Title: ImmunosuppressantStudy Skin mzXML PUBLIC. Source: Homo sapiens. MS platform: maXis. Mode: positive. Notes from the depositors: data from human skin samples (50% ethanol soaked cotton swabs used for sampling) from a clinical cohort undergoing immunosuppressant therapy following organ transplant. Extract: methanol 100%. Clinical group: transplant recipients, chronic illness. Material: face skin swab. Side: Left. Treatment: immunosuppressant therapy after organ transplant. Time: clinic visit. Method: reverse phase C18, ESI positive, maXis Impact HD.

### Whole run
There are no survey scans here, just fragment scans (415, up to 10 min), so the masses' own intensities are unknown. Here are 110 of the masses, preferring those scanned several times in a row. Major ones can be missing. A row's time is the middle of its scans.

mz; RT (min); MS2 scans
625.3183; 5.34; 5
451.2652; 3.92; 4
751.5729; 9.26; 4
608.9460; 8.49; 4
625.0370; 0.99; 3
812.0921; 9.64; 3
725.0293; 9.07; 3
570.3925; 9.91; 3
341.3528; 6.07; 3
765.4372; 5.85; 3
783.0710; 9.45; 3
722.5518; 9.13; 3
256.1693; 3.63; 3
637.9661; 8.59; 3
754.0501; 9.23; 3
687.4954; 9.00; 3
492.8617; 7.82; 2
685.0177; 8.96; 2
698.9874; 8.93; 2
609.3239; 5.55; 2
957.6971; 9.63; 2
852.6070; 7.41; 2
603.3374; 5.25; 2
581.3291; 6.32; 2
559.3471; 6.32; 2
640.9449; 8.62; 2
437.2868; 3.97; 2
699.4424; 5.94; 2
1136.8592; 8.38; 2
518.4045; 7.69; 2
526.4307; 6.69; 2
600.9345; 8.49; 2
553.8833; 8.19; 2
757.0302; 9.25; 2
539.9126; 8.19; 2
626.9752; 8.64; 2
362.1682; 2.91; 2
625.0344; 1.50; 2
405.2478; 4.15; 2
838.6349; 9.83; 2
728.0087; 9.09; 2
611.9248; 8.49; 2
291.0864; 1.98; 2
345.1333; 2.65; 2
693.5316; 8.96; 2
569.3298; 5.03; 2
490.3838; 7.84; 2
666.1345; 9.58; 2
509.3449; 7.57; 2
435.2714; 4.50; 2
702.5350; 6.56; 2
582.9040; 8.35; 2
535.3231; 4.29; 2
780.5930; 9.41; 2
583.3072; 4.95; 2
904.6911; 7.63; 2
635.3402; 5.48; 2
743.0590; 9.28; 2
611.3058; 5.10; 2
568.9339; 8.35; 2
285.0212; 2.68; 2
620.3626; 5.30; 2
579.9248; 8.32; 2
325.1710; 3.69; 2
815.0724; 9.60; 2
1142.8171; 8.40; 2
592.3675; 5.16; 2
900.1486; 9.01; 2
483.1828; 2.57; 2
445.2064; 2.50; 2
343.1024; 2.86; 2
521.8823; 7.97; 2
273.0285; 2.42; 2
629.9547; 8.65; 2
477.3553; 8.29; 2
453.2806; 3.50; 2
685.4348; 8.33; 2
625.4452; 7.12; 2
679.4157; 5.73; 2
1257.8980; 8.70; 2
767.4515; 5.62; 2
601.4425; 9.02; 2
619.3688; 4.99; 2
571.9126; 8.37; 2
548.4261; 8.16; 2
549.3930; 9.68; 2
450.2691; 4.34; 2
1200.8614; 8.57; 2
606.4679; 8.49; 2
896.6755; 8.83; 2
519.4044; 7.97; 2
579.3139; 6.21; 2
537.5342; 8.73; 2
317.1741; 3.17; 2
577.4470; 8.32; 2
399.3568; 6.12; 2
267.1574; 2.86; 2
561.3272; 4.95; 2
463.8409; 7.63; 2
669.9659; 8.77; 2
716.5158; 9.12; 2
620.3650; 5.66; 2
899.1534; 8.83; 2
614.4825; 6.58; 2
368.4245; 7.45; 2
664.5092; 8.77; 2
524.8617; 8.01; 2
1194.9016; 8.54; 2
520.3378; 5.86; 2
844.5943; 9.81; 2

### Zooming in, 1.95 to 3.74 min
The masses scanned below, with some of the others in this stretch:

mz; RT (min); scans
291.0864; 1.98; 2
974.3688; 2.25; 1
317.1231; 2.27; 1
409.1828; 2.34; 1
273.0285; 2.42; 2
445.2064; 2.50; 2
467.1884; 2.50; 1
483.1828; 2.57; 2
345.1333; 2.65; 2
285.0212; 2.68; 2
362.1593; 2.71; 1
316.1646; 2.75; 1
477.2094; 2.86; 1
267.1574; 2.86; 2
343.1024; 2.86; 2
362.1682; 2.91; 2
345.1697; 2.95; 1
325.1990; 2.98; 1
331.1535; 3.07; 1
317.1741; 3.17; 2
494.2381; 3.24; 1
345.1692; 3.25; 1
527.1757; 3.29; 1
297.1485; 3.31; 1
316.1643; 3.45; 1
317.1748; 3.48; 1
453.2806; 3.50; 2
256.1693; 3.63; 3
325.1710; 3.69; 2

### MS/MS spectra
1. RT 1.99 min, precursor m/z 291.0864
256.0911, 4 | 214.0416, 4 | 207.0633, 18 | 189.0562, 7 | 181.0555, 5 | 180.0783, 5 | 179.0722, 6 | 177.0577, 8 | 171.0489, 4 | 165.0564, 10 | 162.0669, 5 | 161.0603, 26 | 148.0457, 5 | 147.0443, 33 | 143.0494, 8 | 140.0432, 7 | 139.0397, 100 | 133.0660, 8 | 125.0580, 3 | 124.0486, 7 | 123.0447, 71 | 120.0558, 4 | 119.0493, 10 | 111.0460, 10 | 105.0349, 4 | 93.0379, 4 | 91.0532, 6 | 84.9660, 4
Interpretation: [M+H]+ of C15H14O6, probably epicatechin, Oc1cc(O)c2c(c1)OC(c1ccc(O)c(O)c1)C(O)C2. Estimated probability 0.79. Class: Flavonoids.
Ranked candidates for C15H14O6 [M+H]+:
epicatechin, Oc1cc(O)c2c(c1)OC(c1ccc(O)c(O)c1)C(O)C2 79%
not listed 21%
Annotated peaks:
m/z 161.0603 C10H9O2+
m/z 147.0443 C9H7O2+
m/z 143.0494 C10H7O+
m/z 139.0397 C7H7O3+
m/z 123.0447 C7H7O2+
m/z 119.0493 C8H7O+

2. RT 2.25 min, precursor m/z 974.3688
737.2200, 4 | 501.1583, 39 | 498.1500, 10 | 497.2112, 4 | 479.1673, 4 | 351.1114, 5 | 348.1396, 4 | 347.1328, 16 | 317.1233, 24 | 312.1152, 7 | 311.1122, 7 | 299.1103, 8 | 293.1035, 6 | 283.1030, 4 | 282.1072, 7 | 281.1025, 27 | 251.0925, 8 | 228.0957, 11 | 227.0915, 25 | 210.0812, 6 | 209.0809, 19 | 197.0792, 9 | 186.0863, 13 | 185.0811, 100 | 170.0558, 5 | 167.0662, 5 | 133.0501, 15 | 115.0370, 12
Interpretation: Tentative composition C40H64NO26+. Estimated probability 0.51.
Annotated peaks:
m/z 737.2200 C23H45O26+
m/z 501.1583 C22H29O13+
m/z 498.1500 C36H20NO2+
m/z 497.2112 C35H29O3+
m/z 351.1114 C10H23O13+
m/z 348.1396 C25H18NO+
m/z 347.1328 C15H23O9+
m/z 317.1233 C14H21O8+
m/z 311.1122 C15H19O7+
m/z 293.1035 C15H17O6+
m/z 283.1030 C10H19O9+
m/z 281.1025 C14H17O6+
m/z 251.0925 C13H15O5+
m/z 227.0915 C11H15O5+
m/z 209.0809 C11H13O4+
m/z 185.0811 C9H13O4+
m/z 133.0501 C5H9O4+

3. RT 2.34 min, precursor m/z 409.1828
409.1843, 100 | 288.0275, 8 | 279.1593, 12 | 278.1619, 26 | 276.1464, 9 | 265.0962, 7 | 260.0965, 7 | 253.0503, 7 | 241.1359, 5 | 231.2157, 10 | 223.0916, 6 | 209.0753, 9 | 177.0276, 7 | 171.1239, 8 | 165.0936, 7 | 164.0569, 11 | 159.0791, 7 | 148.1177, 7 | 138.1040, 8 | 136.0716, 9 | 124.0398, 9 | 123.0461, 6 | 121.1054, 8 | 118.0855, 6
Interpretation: Low-mass fragments fit 124.0398 C6H6NO2+, 118.0855 C5H12NO2+. No confident formula. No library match.

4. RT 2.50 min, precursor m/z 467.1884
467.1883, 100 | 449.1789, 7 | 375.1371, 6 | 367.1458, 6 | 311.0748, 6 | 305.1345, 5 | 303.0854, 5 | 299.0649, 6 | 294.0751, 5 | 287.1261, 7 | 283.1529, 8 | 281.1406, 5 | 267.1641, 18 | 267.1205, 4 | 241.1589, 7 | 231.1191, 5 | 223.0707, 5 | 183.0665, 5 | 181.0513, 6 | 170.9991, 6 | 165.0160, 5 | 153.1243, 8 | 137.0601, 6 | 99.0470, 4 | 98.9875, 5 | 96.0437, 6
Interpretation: Tentative composition C21H32NaO10+. This scan alone may not settle the call.

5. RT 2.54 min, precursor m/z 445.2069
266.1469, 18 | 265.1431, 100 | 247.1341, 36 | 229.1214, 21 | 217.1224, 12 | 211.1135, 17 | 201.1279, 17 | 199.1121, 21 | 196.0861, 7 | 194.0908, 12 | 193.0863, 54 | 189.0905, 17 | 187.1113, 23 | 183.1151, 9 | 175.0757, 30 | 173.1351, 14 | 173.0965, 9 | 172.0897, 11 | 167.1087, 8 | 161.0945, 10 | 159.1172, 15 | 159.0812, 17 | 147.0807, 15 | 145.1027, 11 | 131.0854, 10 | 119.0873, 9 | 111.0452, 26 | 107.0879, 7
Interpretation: Level 2: C21H32O10 | [M+H]+ | CC(C=CC1(O)C2(C)COC1(C)CC(OC1OC(CO)C(O)C(O)C1O)C2)=CC(=O)O No standard was run, so an isomer is possible.
Annotated peaks:
m/z 265.1431 C15H21O4+
m/z 247.1341 C15H19O3+
m/z 229.1214 C15H17O2+
m/z 217.1224 C14H17O2+
m/z 201.1279 C14H17O+
m/z 199.1121 C14H15O+
m/z 193.0863 C11H13O3+
m/z 189.0905 C12H13O2+
m/z 187.1113 C13H15O+
m/z 175.0757 C11H11O2+
m/z 173.0965 C12H13O+
m/z 159.1172 C12H15+
m/z 159.0812 C11H11O+
m/z 147.0807 C10H11O+
m/z 131.0854 C10H11+

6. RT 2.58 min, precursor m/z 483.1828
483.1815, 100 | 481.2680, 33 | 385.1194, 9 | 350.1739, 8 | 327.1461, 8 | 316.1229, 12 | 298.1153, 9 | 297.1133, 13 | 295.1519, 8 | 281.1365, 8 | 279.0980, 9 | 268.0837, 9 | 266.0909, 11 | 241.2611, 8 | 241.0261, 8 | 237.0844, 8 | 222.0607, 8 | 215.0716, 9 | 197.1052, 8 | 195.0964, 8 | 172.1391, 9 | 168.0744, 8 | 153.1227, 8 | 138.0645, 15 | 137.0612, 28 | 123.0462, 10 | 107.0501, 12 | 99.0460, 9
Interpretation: Tentative composition C21H32NaO11+. This ion alone may not settle the call.

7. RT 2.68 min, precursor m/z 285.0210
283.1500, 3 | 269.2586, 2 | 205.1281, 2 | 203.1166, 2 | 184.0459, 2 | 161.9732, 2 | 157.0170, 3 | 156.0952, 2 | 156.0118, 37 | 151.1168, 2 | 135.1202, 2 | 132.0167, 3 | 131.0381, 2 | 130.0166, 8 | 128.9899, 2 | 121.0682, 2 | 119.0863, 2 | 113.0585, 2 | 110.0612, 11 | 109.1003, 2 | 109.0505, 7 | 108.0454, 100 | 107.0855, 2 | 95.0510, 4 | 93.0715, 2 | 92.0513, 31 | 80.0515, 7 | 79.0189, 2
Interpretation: Likely Sulfachloropyridazine, Nc1ccc(S(=O)(=O)Nc2ccc(Cl)nn2)cc1 or a close isomer (C10H9ClN4O2S, [M+H]+). This scan alone may not settle the call. Estimated probability 0.72.
Annotated peaks:
m/z 156.0118 C6H6NO2S+
m/z 130.0166 C4H5ClN3+
m/z 108.0454 C6H6NO+

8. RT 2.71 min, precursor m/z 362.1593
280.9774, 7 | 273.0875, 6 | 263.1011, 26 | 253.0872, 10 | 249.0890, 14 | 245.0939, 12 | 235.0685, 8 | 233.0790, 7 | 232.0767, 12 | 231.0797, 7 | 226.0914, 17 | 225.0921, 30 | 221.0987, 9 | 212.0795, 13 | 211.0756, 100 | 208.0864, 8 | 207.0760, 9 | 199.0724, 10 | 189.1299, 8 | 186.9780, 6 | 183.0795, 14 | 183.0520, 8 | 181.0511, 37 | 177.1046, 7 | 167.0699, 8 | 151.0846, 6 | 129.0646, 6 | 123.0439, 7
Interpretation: Tentative composition C19H24NO6+. Estimated probability 0.57.
Annotated peaks:
m/z 253.0872 C16H13O3+
m/z 232.0767 C16H10NO+
m/z 231.0797 C17H11O+
m/z 225.0921 C15H13O2+
m/z 211.0756 C14H11O2+
m/z 183.0795 C13H11O+
m/z 167.0699 C9H11O3+
m/z 123.0439 C7H7O2+

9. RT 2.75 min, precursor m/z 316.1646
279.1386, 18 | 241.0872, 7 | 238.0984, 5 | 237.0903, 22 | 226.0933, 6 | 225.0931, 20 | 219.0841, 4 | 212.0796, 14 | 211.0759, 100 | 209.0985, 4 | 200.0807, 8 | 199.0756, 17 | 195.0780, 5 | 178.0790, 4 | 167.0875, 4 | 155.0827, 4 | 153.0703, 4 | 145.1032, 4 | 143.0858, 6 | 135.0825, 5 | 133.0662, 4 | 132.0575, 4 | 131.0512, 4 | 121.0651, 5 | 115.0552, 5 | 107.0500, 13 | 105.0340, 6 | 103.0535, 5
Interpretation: Likely metal adduct ion. Estimated probability 0.58.

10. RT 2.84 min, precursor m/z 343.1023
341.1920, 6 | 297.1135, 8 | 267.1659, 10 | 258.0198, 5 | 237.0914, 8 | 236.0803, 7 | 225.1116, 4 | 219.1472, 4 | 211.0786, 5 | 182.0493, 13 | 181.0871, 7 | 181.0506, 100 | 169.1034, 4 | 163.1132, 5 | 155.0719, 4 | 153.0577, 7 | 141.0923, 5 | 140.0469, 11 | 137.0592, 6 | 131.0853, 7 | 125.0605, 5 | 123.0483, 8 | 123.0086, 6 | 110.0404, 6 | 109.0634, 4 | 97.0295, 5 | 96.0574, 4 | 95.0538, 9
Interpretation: Tentative composition C15H19O9+. Estimated probability 0.85.
Annotated peaks:
m/z 225.1116 C12H17O4+
m/z 181.0871 C10H13O3+
m/z 181.0506 C9H9O4+
m/z 140.0469 C7H8O3+•
m/z 137.0592 C8H9O2+
m/z 131.0853 C10H11+
m/z 125.0605 C7H9O2+
m/z 97.0295 C5H5O2+

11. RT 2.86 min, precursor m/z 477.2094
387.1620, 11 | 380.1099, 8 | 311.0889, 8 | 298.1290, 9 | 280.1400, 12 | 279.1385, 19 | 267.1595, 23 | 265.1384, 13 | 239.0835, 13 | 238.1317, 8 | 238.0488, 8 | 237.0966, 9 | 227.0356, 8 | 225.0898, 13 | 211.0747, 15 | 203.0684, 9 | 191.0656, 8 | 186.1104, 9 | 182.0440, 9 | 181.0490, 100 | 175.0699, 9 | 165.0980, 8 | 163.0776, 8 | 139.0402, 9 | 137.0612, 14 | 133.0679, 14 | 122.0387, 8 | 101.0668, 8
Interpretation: Tentative composition C25H33O9+. This scan alone may not settle the call. Estimated probability 0.78.
Annotated peaks:
m/z 279.1385 C19H19O2+
m/z 267.1595 C15H23O4+
m/z 237.0966 C9H17O7+
m/z 225.0898 C15H13O2+
m/z 211.0747 C14H11O2+
m/z 181.0490 C9H9O4+

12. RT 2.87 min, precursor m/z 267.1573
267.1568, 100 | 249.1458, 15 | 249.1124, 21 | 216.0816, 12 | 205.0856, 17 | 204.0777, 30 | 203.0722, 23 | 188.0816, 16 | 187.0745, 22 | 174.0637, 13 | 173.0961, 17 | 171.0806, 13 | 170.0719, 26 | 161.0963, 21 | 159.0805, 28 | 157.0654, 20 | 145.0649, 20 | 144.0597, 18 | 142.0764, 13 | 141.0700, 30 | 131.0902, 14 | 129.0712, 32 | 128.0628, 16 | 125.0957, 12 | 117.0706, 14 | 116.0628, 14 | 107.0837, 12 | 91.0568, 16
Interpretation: Losses from the precursor: H2O to 249.1458. No confident formula. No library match.

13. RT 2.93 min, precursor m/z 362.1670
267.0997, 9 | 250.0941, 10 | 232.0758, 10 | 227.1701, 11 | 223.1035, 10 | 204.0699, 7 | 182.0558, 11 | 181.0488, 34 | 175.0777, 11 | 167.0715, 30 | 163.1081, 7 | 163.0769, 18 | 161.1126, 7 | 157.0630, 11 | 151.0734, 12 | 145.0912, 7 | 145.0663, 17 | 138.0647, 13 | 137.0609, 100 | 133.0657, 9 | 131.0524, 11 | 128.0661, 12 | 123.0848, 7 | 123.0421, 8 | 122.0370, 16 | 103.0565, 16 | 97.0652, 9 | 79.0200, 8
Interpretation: Low-mass fragments fit 97.0652 C6H9O+. No confident formula. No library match.

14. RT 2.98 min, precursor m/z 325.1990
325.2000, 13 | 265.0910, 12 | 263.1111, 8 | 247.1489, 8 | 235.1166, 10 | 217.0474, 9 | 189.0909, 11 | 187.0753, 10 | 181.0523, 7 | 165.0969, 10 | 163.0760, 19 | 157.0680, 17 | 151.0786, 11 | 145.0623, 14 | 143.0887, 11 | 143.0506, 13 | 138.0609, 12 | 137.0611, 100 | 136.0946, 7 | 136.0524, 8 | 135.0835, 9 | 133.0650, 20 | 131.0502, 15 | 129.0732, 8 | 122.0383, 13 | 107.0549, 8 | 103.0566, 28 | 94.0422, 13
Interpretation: Tentative composition C18H29O5+. This scan alone may not settle the call.

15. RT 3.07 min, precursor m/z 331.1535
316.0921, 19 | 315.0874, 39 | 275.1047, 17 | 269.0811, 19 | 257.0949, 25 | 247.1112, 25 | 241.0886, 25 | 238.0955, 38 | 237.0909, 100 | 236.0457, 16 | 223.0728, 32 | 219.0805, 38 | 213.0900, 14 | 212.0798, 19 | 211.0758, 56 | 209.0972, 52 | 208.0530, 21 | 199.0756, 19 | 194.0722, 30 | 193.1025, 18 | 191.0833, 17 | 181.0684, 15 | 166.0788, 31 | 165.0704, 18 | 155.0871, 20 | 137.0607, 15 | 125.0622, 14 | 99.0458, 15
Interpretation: C19H23O5+; most likely C19H22O5 as [M+H]+. No structure assigned.

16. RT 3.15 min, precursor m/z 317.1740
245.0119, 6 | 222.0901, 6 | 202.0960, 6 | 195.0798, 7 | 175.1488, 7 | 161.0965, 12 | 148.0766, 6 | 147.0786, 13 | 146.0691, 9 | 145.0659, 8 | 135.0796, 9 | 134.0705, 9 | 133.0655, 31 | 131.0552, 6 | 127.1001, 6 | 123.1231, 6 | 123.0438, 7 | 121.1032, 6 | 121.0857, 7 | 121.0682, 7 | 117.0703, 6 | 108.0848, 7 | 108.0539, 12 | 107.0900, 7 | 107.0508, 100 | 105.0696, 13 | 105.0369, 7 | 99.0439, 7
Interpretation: C19H25O4+; most likely C19H24O4 as [M+H]+. No structure assigned. Much of the strong signal is not assigned to this ion.

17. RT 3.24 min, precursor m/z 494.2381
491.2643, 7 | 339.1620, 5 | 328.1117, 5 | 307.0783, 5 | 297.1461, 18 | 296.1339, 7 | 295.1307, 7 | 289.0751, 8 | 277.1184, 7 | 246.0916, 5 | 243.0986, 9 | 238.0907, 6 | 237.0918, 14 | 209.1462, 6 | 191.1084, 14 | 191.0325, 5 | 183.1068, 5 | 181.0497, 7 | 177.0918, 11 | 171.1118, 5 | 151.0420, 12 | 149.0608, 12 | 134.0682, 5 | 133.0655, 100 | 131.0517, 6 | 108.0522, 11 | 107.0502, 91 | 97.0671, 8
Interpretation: Tentative: 1,7-bis(4-hydroxyphenyl)-5-[(2R,3R,4S,5S,6R)-3,4,5-trihydroxy-6-(hydroxymethyl)oxan-2-yl]oxyheptan-3-one (C25H32O9, [M+NH4]+), O=C(CCc1ccc(O)cc1)CC(CCc1ccc(O)cc1)OC1OC(CO)C(O)C(O)C1O, or a close isomer.
Annotated peaks:
m/z 177.0918 C11H13O2+
m/z 149.0608 C9H9O2+
m/z 133.0655 C9H9O+
m/z 107.0502 C7H7O+

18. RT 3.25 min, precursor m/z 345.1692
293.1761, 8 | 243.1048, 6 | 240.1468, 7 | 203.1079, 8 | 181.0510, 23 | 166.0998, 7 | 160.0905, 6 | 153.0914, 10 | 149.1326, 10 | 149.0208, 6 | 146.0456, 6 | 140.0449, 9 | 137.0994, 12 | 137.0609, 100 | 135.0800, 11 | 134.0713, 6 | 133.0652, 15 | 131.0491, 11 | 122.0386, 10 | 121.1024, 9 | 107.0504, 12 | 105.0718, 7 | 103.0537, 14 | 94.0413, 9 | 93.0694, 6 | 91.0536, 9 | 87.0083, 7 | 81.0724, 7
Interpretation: The ion is C20H25O5+. This scan alone may not settle the call.

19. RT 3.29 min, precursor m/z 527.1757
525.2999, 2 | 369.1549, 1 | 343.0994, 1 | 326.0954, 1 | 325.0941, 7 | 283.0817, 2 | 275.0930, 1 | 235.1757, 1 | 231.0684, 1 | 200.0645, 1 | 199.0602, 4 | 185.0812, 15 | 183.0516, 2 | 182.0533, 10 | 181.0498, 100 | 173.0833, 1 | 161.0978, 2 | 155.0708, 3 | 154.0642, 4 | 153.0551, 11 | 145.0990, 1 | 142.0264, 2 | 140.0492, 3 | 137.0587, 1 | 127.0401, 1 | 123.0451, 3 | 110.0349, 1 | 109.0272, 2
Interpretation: Tentatively COc1cc(C(=O)OCC2OC(Oc3cc(OC)c(OC)c(OC)c3)C(O)C(O)C2O)cc(OC)c1O or a related isomer (C24H30O13, [M+H]+). Estimated probability 0.53.
Ranked candidates for C24H30O13 [M+H]+:
COc1cc(C(=O)OCC2OC(Oc3cc(OC)c(OC)c(OC)c3)C(O)C(O)C2O)cc(OC)c1O 12%
COc1cc(OC)c(OC2OC(COC(=O)c3cc(OC)c(O)c(OC)c3)C(O)C(O)C2O)c(OC)c1 (in silico) 4%
not listed 84%
Annotated peaks:
m/z 325.0941 C15H17O8+
m/z 199.0602 C9H11O5+
m/z 185.0812 C9H13O4+
m/z 181.0498 C9H9O4+
m/z 153.0551 C8H9O3+

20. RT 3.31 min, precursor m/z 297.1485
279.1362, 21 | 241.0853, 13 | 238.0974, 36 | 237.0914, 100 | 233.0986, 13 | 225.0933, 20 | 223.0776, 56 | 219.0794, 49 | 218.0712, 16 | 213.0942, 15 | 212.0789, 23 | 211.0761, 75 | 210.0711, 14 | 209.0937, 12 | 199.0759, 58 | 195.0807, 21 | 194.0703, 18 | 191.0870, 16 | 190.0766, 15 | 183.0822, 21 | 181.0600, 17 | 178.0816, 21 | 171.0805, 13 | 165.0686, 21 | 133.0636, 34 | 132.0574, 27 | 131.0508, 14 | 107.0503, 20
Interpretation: Tentative composition C19H21O3+. This scan alone may not settle the call. Estimated probability 0.88.
Annotated peaks:
m/z 241.0853 C15H13O3+ (loss of C4H8)
m/z 237.0914 C16H13O2+ (loss of C3H8O)
m/z 219.0794 C16H11O+
m/z 211.0761 C14H11O2+ (loss of C5H10O)
m/z 199.0759 C13H11O2+ (loss of C6H10O)
m/z 195.0807 C14H11O+
m/z 190.0766 C15H10+•
m/z 171.0805 C12H11O+
m/z 132.0574 C9H8O+•

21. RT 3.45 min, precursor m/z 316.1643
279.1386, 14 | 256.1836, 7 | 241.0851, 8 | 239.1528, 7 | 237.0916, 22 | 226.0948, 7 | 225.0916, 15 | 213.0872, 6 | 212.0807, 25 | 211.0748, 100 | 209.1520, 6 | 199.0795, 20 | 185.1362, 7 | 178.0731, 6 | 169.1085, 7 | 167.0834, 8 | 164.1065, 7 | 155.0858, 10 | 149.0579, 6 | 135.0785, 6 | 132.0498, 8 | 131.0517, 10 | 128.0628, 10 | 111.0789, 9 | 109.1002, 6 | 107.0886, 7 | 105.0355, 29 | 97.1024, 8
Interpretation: Low-mass fragments fit 155.0858 C12H11+. Candidate ion formulas, none certain: C17H22N3O3+ 0.10. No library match.

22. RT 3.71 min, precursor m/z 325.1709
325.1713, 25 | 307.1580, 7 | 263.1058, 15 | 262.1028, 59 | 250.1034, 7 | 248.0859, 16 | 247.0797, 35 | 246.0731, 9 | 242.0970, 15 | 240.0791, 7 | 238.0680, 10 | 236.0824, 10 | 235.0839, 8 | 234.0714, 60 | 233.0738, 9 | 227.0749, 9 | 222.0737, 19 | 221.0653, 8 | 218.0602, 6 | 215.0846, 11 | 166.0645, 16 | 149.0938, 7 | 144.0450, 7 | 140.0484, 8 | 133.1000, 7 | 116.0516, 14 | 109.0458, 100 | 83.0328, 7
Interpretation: C20H21FN2O, seen as [M+H]+. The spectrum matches Citalopram, CN(C)CCCC1(c2ccc(F)cc2)OCc2cc(C#N)ccc21 (MSI level 2).
Annotated peaks:
m/z 325.1713 C20H22FN2O+ precursor
m/z 262.1028 C18H13FN+
m/z 250.1034 C17H13FN+ (loss of C3H9NO)
m/z 247.0797 C17H10FN+•
m/z 242.0970 C15H13FNO+ (loss of C5H9N)
m/z 215.0846 C17H11+
m/z 166.0645 C12H8N+
m/z 144.0450 C9H6NO+
m/z 116.0516 C5H7FNO+
m/z 109.0458 C7H6F+ fluorobenzyl

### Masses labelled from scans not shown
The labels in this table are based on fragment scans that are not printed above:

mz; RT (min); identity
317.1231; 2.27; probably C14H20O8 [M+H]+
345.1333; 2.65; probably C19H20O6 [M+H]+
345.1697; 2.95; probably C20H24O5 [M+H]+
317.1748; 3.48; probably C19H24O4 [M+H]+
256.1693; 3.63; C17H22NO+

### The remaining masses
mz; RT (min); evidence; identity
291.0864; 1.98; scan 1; likely epicatechin, C15H14O6 [M+H]+
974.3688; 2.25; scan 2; tentatively C40H64NO26+
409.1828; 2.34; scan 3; unassigned
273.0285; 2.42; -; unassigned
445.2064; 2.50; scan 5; putatively CC(C=CC1(O)C2(C)COC1(C)CC(OC1OC(CO)C(O)C(O)C1O)C2)=CC(=O)O or an isomer, C21H32O10 [M+H]+
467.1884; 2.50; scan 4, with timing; probably [M+Na]+ of the molecule that gives 445.2064 (C21H32O10)
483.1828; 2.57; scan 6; tentatively C21H32NaO11+
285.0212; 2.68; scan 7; likely Sulfachloropyridazine or an isomer, C10H9ClN4O2S [M+H]+, often an added standard
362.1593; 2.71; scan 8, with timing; probably [M+NH4]+ of the molecule that gives 345.1333 (C19H20O6)
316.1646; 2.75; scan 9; probably a metal adduct ion
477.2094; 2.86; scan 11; tentatively C25H33O9+
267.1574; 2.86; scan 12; unassigned
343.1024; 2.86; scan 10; tentatively C15H19O9+
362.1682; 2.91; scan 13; unassigned
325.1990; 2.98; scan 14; tentatively C18H29O5+
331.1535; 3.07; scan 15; probably C19H22O5 [M+H]+
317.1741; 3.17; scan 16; probably C19H24O4 [M+H]+ (the spectrum may be mixed)
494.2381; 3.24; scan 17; tentatively 1,7-bis(4-hydroxyphenyl)-5-[(2R,3R,4S,5S,6R)-3,4,5-trihydroxy-6-(hydroxymethyl)oxan-2-yl]oxyheptan-3-one or an isomer, C25H32O9 [M+NH4]+
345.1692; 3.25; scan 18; probably C20H25O5+
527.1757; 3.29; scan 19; tentatively COc1cc(C(=O)OCC2OC(Oc3cc(OC)c(OC)c(OC)c3)C(O)C(O)C2O)cc(OC)c1O or an isomer, C24H30O13 [M+H]+
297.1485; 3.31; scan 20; tentatively C19H21O3+
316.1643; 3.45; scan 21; unassigned
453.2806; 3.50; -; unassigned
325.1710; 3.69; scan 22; putatively Citalopram, C20H21FN2O [M+H]+

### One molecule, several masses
- At 2.50 min, 2 masses probably come from one molecule, putatively CC(C=CC1(O)C2(C)COC1(C)CC(OC1OC(CO)C(O)C(O)C1O)C2)=CC(=O)O or an isomer (C21H32O10): 445.2064 [M+H]+ and 467.1884 [M+Na]+.
- At 2.65 min, 2 masses probably come from one molecule, C19H20O6: 345.1333 [M+H]+ and 362.1593 [M+NH4]+.